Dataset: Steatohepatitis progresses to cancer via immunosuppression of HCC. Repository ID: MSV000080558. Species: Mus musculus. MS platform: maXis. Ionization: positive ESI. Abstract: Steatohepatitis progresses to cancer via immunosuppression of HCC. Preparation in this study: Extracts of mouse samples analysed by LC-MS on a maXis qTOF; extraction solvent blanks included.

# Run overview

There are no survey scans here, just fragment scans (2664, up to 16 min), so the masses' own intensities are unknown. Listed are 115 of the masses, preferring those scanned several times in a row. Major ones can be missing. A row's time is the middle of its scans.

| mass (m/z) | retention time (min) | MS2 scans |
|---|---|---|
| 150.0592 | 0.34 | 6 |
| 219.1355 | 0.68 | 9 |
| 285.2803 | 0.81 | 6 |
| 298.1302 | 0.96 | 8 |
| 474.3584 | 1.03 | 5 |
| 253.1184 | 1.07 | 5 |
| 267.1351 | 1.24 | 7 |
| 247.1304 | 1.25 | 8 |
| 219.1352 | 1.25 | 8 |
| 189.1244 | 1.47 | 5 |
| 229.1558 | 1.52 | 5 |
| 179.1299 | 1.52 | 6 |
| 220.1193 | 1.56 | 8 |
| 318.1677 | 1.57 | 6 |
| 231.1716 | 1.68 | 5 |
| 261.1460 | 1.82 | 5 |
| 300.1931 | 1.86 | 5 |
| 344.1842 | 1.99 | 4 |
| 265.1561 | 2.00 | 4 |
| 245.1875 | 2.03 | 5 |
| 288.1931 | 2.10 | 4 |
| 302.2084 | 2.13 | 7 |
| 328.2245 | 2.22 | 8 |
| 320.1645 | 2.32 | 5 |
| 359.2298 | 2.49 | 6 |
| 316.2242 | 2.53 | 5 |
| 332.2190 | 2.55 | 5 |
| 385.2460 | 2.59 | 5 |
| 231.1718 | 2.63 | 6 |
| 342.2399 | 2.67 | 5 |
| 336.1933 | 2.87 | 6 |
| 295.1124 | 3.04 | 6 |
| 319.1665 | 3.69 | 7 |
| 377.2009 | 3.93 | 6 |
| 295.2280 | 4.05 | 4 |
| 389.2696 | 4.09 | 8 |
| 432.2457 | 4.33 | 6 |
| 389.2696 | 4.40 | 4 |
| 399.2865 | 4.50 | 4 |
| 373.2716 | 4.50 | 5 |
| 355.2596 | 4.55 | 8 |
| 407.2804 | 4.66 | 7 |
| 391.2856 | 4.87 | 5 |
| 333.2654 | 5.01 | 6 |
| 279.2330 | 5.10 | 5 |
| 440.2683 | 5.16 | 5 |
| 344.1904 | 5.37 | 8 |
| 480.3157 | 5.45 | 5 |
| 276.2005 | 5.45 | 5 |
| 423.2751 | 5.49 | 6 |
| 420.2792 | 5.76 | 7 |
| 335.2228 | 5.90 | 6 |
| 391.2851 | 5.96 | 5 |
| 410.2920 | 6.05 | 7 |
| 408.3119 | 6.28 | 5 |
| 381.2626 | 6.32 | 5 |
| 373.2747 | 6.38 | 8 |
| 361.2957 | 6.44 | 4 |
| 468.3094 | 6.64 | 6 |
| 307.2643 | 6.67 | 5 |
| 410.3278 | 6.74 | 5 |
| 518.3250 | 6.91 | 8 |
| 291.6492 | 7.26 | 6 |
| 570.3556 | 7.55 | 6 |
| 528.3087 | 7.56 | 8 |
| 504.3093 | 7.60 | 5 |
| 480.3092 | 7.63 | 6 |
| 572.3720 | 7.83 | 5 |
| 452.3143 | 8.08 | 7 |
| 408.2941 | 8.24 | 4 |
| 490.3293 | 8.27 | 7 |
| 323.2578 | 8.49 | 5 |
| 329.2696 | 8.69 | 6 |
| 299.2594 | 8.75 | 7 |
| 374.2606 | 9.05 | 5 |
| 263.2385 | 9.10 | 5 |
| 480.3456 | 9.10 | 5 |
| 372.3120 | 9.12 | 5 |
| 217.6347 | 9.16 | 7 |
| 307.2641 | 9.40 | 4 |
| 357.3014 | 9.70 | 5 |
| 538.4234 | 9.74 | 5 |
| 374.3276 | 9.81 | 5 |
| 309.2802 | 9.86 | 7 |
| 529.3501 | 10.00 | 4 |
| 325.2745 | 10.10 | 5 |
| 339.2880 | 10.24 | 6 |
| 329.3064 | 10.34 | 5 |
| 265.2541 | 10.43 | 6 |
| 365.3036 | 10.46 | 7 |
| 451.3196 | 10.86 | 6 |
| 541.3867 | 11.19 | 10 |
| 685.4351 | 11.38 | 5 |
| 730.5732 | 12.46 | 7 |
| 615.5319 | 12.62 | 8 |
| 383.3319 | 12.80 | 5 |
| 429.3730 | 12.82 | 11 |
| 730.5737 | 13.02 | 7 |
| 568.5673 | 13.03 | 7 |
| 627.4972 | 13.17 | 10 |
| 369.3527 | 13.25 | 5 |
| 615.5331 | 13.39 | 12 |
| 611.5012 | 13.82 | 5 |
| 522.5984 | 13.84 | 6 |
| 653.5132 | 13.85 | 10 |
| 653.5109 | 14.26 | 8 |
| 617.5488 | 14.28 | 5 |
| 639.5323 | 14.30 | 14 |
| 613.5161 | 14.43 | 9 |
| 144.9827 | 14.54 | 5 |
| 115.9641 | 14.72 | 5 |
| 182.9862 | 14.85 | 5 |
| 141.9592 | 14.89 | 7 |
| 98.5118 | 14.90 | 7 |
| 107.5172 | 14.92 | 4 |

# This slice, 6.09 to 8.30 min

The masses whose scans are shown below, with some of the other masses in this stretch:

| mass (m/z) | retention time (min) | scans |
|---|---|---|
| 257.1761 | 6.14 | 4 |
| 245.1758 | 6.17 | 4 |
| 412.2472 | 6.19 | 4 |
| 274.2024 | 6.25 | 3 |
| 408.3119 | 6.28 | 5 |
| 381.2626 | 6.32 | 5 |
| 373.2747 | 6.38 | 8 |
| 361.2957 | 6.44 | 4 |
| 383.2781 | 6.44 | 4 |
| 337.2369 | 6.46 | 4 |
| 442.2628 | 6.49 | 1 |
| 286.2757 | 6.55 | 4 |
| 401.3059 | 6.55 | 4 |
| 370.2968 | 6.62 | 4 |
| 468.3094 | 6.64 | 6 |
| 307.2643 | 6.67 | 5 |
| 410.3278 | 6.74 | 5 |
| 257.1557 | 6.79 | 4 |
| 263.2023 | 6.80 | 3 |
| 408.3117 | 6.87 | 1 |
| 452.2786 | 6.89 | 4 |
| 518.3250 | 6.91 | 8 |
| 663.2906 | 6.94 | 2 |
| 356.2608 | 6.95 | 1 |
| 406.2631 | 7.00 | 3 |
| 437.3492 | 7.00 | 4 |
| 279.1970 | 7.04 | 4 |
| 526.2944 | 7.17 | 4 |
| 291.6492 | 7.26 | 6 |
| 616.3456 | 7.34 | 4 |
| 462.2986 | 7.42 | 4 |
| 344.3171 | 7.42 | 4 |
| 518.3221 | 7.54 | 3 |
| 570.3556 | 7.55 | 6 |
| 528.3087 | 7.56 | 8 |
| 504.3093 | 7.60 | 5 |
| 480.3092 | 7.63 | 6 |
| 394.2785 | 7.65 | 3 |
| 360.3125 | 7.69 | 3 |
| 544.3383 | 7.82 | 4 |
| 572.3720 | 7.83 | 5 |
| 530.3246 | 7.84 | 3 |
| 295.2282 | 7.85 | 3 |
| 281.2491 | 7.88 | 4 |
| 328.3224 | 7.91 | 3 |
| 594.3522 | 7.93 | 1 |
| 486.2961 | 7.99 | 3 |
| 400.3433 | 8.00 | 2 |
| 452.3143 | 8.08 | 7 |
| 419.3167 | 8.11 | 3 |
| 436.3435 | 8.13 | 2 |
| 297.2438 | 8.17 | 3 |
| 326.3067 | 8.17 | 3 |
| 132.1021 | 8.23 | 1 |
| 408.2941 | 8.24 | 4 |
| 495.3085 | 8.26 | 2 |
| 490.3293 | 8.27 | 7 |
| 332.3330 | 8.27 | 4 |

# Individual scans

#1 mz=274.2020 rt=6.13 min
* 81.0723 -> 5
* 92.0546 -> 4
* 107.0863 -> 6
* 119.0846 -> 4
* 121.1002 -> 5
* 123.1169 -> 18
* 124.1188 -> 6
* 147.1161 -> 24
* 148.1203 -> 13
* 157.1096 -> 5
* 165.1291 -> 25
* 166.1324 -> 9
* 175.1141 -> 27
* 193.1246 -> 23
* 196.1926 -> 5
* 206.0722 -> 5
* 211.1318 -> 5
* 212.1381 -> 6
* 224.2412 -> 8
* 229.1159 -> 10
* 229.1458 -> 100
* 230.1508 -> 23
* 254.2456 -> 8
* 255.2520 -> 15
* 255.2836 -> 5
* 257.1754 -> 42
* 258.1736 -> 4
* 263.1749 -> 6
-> Ion C14H28NO4+, likely [M+NH4]+ of C14H24O4; structure open.
Peak assignments:
  m/z 257.1754 C14H25O4+ loss of NH3
  m/z 229.1458 C12H21O4+ loss of C2H7N
  m/z 211.1318 C12H19O3+
  m/z 193.1246 C12H17O2+
  m/z 165.1291 C11H17O+
  m/z 147.1161 C11H15+
  m/z 123.1169 C9H15+
  m/z 121.1002 C9H13+
  m/z 119.0846 C9H11+
  m/z 107.0863 C8H11+
Chance of each structure for C14H24O4 [M+NH4]+:
  CCOC(=O)CCCCCCCC1CCC(=O)O1 (in silico): 19%
  ethyl 5-heptyl-2-oxooxolane-3-carboxylate, CCCCCCCC1CC(C(=O)OCC)C(=O)O1: 7%
  none of these: 74%

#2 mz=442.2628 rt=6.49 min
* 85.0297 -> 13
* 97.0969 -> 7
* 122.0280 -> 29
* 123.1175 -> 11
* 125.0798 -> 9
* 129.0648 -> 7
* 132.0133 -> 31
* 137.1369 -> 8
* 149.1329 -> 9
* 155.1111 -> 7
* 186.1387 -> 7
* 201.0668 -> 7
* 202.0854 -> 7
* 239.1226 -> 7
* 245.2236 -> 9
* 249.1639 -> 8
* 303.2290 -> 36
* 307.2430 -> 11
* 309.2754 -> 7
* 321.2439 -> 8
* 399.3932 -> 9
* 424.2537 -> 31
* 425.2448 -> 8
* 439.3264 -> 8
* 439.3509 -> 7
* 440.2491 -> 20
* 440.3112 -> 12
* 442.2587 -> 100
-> Precursor loses H2O to 424.2537. Fragments with one fitting formula: 149.1329 C11H17+, 123.1175 C9H15+, 85.0297 C4H5O2+. No confident formula. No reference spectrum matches.

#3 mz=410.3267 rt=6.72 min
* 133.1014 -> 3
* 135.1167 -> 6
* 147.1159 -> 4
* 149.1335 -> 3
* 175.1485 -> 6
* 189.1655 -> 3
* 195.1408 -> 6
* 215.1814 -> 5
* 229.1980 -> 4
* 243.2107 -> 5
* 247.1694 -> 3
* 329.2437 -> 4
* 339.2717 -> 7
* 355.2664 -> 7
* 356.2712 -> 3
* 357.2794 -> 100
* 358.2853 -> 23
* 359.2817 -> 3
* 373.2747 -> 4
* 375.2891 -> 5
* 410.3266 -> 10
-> C24H40O4, [M+NH4]+: Deoxycholic acid or an isomer (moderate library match). C1CC(C(C)CCC(=O)O)C2(C)C(O)CC3C(CCC4CC(O)CCC43C)C12 Alternative with the same formula: ChenoDeoxyCholic acid (CC(CCC(=O)O)C1CCC2C3C(O)CC4CC(O)CCC4(C)C3CCC12C). Class: Lipids and lipid-like molecules / Steroids and steroid derivatives.
Peak assignments:
  m/z 410.3266 C24H44NO4+ precursor
  m/z 375.2891 C24H39O3+ loss of H2O + NH3
  m/z 357.2794 C24H37O2+ loss of 2 H2O + NH3
  m/z 339.2717 C24H35O+
  m/z 215.1814 C16H23+
  m/z 189.1655 C14H21+
  m/z 175.1485 C13H19+
  m/z 149.1335 C11H17+
  m/z 147.1159 C11H15+
  m/z 135.1167 C10H15+
  m/z 133.1014 C10H13+

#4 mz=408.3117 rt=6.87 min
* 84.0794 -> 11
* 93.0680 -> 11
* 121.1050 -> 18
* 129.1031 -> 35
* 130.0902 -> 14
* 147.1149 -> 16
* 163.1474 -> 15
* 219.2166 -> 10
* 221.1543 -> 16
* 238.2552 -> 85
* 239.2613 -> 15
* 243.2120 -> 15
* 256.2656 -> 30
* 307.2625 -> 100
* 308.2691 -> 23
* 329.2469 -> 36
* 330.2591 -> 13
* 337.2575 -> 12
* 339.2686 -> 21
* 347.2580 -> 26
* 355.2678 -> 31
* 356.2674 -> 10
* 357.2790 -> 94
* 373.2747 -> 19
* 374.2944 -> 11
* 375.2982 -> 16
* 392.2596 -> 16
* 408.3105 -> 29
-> Composition C24H42NO4+; not identified further.
Peak assignments:
  m/z 408.3105 C24H42NO4+ precursor
  m/z 373.2747 C24H37O3+ loss of H2O + NH3
  m/z 347.2580 C22H35O3+ loss of C2H7NO
  m/z 329.2469 C22H33O2+
  m/z 307.2625 C20H35O2+
  m/z 256.2656 C16H34NO+
  m/z 243.2120 C18H27+
  m/z 238.2552 C16H32N+
  m/z 221.1543 C14H21O2+
  m/z 163.1474 C12H19+

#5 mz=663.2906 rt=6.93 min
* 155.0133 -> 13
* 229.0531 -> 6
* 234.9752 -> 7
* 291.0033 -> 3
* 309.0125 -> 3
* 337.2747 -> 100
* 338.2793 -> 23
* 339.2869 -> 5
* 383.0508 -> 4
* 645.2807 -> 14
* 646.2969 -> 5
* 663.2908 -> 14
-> Precursor loses H2O to 645.2807. Formula candidates: C34H44N2NaO10+ 0.87. Top candidate: [M+Na]+ of C34H44N2O10. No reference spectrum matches.

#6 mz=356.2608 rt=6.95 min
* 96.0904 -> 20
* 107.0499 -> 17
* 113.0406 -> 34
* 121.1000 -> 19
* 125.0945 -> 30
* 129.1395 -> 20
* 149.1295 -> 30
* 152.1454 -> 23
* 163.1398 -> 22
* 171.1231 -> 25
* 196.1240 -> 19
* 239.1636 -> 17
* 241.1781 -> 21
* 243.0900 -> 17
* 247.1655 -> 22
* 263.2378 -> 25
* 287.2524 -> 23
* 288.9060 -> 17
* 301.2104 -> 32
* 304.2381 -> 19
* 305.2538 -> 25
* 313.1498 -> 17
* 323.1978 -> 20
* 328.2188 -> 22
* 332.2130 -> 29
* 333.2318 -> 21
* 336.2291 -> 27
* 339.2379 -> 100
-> Fragments with one fitting formula: 129.1395 C7H17N2+. No confident formula. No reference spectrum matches.

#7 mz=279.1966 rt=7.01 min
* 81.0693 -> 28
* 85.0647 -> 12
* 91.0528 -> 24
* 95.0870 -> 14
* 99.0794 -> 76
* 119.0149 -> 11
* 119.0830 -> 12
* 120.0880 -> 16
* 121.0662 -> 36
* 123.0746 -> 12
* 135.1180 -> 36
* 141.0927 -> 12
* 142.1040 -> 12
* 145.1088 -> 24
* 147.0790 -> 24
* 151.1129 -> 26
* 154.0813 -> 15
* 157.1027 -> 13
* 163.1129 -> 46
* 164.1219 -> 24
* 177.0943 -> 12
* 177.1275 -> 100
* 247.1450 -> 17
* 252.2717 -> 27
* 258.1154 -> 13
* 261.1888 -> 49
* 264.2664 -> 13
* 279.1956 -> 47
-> Composition C17H27O3+; not identified further.
Peak assignments:
  m/z 279.1956 C17H27O3+ precursor
  m/z 177.1275 C12H17O+
  m/z 163.1129 C11H15O+
  m/z 151.1129 C10H15O+
  m/z 141.0927 C8H13O2+
  m/z 135.1180 C10H15+
  m/z 121.0662 C8H9O+
  m/z 99.0794 C6H11O+
  m/z 95.0870 C7H11+
  m/z 85.0647 C5H9O+
  m/z 81.0693 C6H9+

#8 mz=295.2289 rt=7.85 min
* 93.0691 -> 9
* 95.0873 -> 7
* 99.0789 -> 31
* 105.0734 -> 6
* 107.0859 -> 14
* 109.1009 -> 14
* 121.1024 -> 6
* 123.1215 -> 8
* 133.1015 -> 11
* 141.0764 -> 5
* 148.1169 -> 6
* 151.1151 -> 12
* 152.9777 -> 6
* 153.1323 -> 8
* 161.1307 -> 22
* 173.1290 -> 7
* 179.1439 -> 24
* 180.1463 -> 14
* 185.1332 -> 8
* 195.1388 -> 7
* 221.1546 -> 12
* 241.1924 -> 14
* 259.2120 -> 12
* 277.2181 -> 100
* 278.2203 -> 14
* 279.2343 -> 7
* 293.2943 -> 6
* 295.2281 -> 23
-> Composition C18H31O3+; not identified further.
Peak assignments:
  m/z 295.2281 C18H31O3+ precursor
  m/z 277.2181 C18H29O2+ loss of H2O
  m/z 221.1546 C14H21O2+ loss of C4H10O
  m/z 195.1388 C12H19O2+
  m/z 179.1439 C12H19O+
  m/z 133.1015 C10H13+
  m/z 121.1024 C9H13+
  m/z 109.1009 C8H13+
  m/z 107.0859 C8H11+
  m/z 95.0873 C7H11+
  m/z 93.0691 C7H9+

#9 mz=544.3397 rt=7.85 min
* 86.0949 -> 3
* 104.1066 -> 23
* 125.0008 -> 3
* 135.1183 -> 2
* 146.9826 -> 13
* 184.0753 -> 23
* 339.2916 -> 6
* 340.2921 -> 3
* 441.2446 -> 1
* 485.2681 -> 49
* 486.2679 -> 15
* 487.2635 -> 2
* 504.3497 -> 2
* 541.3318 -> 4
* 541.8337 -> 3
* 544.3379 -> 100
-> Ion C26H52NNaO7P+, likely [M+Na]+ of C26H52NO7P; structure open. Class: Glycerophospholipids.
Peak assignments:
  m/z 544.3379 C26H52NNaO7P+ precursor
  m/z 485.2681 C23H43NaO7P+ loss of C3H9N
  m/z 339.2916 C21H39O3+
  m/z 146.9826 C2H5NaO4P+
  m/z 104.1066 C5H14NO+

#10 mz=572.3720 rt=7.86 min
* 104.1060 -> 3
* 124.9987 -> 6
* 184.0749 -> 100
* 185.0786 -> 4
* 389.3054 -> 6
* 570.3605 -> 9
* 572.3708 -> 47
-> LPC 22:4, C30H54NO7P, [M+H]+; lysophosphatidylcholine by its class-specific fragments.
Peak assignments:
  m/z 572.3708 C30H55NO7P+ precursor
  m/z 389.3054 C25H41O3+
  m/z 124.9987 C2H6O4P+

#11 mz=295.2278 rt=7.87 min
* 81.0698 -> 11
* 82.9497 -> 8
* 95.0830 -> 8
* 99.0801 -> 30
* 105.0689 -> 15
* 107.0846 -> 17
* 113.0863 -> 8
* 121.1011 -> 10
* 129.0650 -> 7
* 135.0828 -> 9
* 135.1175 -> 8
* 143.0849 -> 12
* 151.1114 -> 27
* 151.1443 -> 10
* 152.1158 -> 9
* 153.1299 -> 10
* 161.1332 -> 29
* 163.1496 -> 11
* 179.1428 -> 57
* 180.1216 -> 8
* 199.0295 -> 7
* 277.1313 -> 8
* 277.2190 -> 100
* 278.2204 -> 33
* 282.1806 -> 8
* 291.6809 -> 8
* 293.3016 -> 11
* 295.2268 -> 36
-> Composition C18H31O3+; not identified further.
Peak assignments:
  m/z 295.2268 C18H31O3+ precursor
  m/z 277.2190 C18H29O2+ loss of H2O
  m/z 179.1428 C12H19O+
  m/z 163.1496 C12H19+
  m/z 161.1332 C12H17+
  m/z 151.1114 C10H15O+
  m/z 143.0849 C11H11+
  m/z 135.1175 C10H15+
  m/z 121.1011 C9H13+
  m/z 107.0846 C8H11+
  m/z 105.0689 C8H9+
  m/z 99.0801 C6H11O+
  m/z 81.0698 C6H9+

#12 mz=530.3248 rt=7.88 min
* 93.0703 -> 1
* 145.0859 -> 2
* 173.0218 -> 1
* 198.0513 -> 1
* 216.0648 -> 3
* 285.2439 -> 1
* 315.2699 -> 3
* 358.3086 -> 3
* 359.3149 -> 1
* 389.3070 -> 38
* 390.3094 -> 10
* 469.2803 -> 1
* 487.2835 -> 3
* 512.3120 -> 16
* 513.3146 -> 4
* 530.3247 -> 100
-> [M+H]+ of LPE 22:4, C27H48NO7P.
Peak assignments:
  m/z 530.3247 C27H49NO7P+ precursor
  m/z 512.3120 C27H47NO6P+ loss of H2O
  m/z 487.2835 C25H44O7P+ loss of C2H5N
  m/z 389.3070 C25H41O3+
  m/z 315.2699 C22H35O+
  m/z 145.0859 C7H13O3+

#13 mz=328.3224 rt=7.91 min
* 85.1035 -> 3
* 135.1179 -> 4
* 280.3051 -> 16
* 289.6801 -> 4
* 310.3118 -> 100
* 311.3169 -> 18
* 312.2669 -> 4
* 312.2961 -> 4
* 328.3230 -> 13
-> Ion C20H42NO2+, likely [M+H]+ of C20H41NO2; structure open.
Peak assignments:
  m/z 328.3230 C20H42NO2+ precursor
  m/z 310.3118 C20H40NO+ loss of H2O
  m/z 135.1179 C10H15+

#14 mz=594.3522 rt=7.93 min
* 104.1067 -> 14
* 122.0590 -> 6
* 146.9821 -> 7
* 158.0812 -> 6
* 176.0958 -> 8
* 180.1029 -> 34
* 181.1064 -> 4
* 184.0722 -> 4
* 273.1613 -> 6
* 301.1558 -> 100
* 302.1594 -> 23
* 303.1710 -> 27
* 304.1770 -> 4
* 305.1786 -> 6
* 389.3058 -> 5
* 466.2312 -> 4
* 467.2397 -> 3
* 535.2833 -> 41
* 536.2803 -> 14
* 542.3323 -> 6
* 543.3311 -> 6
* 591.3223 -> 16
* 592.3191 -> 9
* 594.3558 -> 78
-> A weak lead: LPC 22:4, C30H54NO7P, [M+Na]+. This scan alone may not settle the call.
Peak assignments:
  m/z 594.3558 C30H54NNaO7P+ precursor
  m/z 536.2803 C26H44NNaO7P+ loss of C4H10
  m/z 535.2833 C27H45NaO7P+ loss of C3H9N
  m/z 466.2312 C22H38NNaO6P+
  m/z 180.1029 C10H14NO2+
  m/z 158.0812 C7H12NO3+
  m/z 146.9821 C2H5NaO4P+
  m/z 104.1067 C5H14NO+

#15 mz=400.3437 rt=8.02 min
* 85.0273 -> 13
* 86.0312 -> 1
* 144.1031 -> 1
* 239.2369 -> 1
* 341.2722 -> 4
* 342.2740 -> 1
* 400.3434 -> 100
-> Level 3: CAR 16:0 | C23H45NO4 | [M+H]+. The spectrum gives chain length, not branching or attachment site.
Peak assignments:
  m/z 400.3434 C23H46NO4+ precursor
  m/z 341.2722 C20H37O4+ loss of C3H9N
  m/z 239.2369 C16H31O+
  m/z 144.1031 C7H14NO2+
  m/z 85.0273 C4H5O2+

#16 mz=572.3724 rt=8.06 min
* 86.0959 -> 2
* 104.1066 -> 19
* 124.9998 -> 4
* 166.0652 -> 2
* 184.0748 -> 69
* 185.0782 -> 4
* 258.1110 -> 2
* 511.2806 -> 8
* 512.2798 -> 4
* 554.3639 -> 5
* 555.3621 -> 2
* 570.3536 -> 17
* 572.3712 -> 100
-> [M+H]+ of LPC 22:4, C30H54NO7P (rule-based lipid annotation).
Peak assignments:
  m/z 572.3712 C30H55NO7P+ precursor
  m/z 554.3639 C30H53NO6P+ loss of H2O
  m/z 124.9998 C2H6O4P+
  m/z 104.1066 C5H14NO+

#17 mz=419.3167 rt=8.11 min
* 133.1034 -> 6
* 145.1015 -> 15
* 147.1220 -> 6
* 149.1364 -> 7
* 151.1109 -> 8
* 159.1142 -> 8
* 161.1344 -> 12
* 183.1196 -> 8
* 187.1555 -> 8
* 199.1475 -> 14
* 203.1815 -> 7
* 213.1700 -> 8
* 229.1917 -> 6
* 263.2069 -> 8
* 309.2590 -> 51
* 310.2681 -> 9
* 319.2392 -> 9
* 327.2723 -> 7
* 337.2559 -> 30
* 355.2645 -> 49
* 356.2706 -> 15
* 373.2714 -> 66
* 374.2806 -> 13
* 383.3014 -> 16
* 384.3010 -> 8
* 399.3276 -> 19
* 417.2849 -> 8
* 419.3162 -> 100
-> Composition C26H43O4+; not identified further. Class: Steroids and steroid derivatives.
Peak assignments:
  m/z 419.3162 C26H43O4+ precursor
  m/z 373.2714 C24H37O3+ loss of C2H6O
  m/z 355.2645 C24H35O2+
  m/z 337.2559 C24H33O+
  m/z 309.2590 C23H33+
  m/z 203.1815 C15H23+
  m/z 199.1475 C15H19+
  m/z 161.1344 C12H17+
  m/z 151.1109 C10H15O+
  m/z 145.1015 C11H13+

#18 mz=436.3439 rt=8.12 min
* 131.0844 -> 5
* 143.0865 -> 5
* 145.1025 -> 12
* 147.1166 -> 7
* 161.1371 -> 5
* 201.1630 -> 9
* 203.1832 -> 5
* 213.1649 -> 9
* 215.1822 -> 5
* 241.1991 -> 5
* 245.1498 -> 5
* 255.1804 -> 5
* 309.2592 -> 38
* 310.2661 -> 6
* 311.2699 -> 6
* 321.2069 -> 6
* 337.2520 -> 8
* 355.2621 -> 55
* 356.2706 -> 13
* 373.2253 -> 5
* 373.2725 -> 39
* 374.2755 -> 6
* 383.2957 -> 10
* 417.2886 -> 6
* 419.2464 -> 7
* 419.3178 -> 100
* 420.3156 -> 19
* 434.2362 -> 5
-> Composition C26H46NO4+; not identified further.
Peak assignments:
  m/z 420.3156 C25H42NO4+ loss of CH4
  m/z 419.3178 C26H43O4+ loss of NH3
  m/z 383.2957 C26H39O2+ loss of 2 H2O + NH3
  m/z 373.2725 C24H37O3+
  m/z 355.2621 C24H35O2+
  m/z 337.2520 C24H33O+
  m/z 321.2069 C19H29O4+
  m/z 309.2592 C23H33+
  m/z 213.1649 C16H21+
  m/z 201.1630 C15H21+
  m/z 147.1166 C11H15+
  m/z 145.1025 C11H13+
  m/z 143.0865 C11H11+

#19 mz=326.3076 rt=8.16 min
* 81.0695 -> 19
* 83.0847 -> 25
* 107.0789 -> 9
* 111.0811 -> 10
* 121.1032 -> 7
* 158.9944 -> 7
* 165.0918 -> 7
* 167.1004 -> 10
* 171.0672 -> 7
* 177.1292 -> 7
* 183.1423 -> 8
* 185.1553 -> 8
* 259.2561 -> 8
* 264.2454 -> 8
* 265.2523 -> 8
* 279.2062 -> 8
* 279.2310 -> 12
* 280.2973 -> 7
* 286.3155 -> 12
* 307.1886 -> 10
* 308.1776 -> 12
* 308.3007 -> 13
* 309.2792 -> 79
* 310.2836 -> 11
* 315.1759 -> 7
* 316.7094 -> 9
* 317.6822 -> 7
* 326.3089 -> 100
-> Composition C20H40NO2+; not identified further.
Peak assignments:
  m/z 326.3089 C20H40NO2+ precursor
  m/z 309.2792 C20H37O2+ loss of NH3
  m/z 265.2523 C18H33O+ loss of C2H7NO
  m/z 185.1553 C11H21O2+
  m/z 177.1292 C12H17O+
  m/z 111.0811 C7H11O+
  m/z 83.0847 C6H11+
  m/z 81.0695 C6H9+

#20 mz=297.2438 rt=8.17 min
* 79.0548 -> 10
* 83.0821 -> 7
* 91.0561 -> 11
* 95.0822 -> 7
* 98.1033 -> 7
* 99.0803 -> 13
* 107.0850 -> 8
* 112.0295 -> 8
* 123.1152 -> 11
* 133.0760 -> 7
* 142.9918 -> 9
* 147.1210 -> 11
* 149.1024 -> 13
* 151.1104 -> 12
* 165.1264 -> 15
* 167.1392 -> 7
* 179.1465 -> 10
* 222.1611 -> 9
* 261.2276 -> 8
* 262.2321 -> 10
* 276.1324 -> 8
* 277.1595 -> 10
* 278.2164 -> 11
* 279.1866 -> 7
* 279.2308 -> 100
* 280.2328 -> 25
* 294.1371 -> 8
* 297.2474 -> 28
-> Composition C18H33O3+; not identified further.
Peak assignments:
  m/z 279.2308 C18H31O2+ loss of H2O
  m/z 165.1264 C11H17O+
  m/z 107.0850 C8H11+
  m/z 99.0803 C6H11O+
  m/z 79.0548 C6H7+

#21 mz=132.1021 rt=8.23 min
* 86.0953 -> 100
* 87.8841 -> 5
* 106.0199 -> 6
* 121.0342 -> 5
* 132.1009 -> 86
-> Ion C6H14NO2+, likely [M+H]+ of C6H13NO2; structure open. Class: Carboxylic acids and derivatives.
Peak assignments:
  m/z 132.1009 C6H14NO2+ precursor
  m/z 86.0953 C5H12N+ loss of CH2O2

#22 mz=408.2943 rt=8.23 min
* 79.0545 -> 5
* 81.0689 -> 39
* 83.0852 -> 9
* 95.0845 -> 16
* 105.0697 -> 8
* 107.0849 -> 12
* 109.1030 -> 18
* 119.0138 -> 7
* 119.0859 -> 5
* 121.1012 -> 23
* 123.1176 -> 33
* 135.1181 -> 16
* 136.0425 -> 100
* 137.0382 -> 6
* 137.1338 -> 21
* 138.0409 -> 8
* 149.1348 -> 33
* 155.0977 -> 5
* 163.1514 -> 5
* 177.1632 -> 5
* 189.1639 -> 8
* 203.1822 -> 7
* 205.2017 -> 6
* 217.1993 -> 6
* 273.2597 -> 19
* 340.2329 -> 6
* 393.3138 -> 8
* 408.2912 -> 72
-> Ion C24H42NO2S+, likely [M+H]+ of C24H41NO2S; structure open. Class: Prenol lipids.
Peak assignments:
  m/z 408.2912 C24H42NO2S+ precursor
  m/z 340.2329 C19H34NO2S+ loss of C5H8
  m/z 217.1993 C13H29S+
  m/z 203.1822 C12H27S+
  m/z 189.1639 C14H21+
  m/z 177.1632 C13H21+
  m/z 137.1338 C10H17+
  m/z 136.0425 C4H10NO2S+
  m/z 135.1181 C10H15+
  m/z 123.1176 C9H15+
  m/z 121.1012 C9H13+
  m/z 119.0859 C9H11+
  m/z 107.0849 C8H11+
  m/z 105.0697 C8H9+
  m/z 95.0845 C7H11+
  m/z 83.0852 C6H11+
  m/z 81.0689 C6H9+
  m/z 79.0545 C6H7+
Chance of each structure for C24H41NO2S [M+H]+:
  COC(=O)C(N)CSCC=C(C)CCC=C(C)CCC=C(C)CCC=C(C)C: 33%
  COC(=O)C(CS)NCC=C(C)CCC=C(C)CCC=C(C)CCC=C(C)C: 5%
  COC(=O)C(N)CSC(C=C(C)CCC=C(C)C)CC=C(C)CCC=C(C)C: 3%
  none of these: 59%

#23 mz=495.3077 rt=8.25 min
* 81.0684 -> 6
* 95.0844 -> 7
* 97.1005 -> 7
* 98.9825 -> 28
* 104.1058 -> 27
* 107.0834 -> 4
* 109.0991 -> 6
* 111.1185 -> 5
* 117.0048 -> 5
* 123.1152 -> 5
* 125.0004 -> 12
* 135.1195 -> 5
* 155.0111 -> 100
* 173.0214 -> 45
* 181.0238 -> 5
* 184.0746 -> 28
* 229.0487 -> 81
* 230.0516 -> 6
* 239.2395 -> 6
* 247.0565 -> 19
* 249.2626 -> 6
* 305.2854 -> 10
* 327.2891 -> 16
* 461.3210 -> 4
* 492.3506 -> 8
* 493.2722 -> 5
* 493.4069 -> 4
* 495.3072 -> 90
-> Probably LPG O-18:2, C24H47O8P, as [M+H]+.
Peak assignments:
  m/z 495.3072 C24H48O8P+ precursor
  m/z 327.2891 C20H39O3+
  m/z 305.2854 C21H37O+
  m/z 239.2395 C16H31O+
  m/z 173.0214 C3H10O6P+
  m/z 155.0111 C3H8O5P+
  m/z 125.0004 C2H6O4P+
  m/z 111.1185 C8H15+
  m/z 97.1005 C7H13+
  m/z 95.0844 C7H11+

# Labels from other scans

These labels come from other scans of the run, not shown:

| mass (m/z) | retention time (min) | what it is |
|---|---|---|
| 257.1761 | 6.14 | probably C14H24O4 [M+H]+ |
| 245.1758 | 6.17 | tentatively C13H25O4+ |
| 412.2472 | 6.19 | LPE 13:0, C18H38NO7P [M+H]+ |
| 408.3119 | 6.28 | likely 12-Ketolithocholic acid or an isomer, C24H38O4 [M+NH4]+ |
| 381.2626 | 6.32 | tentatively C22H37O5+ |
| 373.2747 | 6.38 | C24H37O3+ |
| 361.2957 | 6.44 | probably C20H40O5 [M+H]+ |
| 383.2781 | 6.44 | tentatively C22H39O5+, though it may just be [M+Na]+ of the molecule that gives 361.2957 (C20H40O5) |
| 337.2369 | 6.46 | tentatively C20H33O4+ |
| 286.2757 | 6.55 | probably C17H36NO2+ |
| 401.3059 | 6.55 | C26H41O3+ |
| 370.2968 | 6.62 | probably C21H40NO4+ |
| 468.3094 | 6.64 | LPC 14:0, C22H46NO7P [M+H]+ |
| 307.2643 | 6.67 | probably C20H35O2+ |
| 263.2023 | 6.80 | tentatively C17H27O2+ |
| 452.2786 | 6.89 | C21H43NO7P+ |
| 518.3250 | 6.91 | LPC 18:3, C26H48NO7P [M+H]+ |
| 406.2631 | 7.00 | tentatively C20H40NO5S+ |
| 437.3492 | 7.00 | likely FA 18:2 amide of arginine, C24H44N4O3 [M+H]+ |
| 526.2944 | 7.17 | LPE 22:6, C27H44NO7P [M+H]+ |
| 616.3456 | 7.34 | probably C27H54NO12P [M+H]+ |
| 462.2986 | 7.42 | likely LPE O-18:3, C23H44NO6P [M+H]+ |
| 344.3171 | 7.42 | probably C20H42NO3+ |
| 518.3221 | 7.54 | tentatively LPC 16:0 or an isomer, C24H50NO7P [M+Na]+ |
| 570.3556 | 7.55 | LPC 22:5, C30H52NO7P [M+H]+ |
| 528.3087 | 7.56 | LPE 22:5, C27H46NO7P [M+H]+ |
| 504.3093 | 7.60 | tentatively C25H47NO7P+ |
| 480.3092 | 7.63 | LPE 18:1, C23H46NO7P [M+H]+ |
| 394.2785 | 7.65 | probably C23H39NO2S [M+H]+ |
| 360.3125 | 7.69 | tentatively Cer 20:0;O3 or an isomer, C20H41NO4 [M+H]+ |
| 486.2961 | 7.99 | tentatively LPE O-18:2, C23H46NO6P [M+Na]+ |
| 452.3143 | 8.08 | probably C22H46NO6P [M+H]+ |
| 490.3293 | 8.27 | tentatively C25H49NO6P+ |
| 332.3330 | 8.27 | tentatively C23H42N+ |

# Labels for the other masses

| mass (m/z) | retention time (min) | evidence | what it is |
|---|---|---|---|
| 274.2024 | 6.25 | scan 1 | probably C14H24O4 [M+NH4]+ |
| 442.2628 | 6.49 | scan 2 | no label |
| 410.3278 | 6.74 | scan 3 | tentatively Deoxycholic acid or an isomer, C24H40O4 [M+NH4]+ |
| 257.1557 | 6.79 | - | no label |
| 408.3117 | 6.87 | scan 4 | C24H42NO4+ |
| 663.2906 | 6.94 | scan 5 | no label |
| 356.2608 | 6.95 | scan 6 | no label |
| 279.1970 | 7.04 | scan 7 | C17H27O3+ |
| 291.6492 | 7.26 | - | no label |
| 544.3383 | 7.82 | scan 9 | probably C26H52NO7P [M+Na]+ |
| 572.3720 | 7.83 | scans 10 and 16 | LPC 22:4, C30H54NO7P [M+H]+ |
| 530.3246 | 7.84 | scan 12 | LPE 22:4, C27H48NO7P [M+H]+ |
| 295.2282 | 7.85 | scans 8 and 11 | C18H31O3+ |
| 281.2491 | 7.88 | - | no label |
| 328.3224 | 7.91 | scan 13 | probably C20H41NO2 [M+H]+ |
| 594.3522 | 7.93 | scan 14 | tentatively LPC 22:4, C30H54NO7P [M+Na]+ |
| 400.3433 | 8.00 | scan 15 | CAR 16:0, C23H45NO4 [M+H]+ |
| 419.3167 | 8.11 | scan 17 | C26H43O4+ |
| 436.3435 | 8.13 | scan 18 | C26H46NO4+ |
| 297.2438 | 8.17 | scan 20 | C18H33O3+ |
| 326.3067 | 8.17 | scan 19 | C20H40NO2+ |
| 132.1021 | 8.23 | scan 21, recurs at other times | probably C6H13NO2 [M+H]+ (perhaps background, or a peak's tail) |
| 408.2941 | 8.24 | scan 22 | probably C24H41NO2S [M+H]+ |
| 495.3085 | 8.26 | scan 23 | likely LPG O-18:2, C24H47O8P [M+H]+ |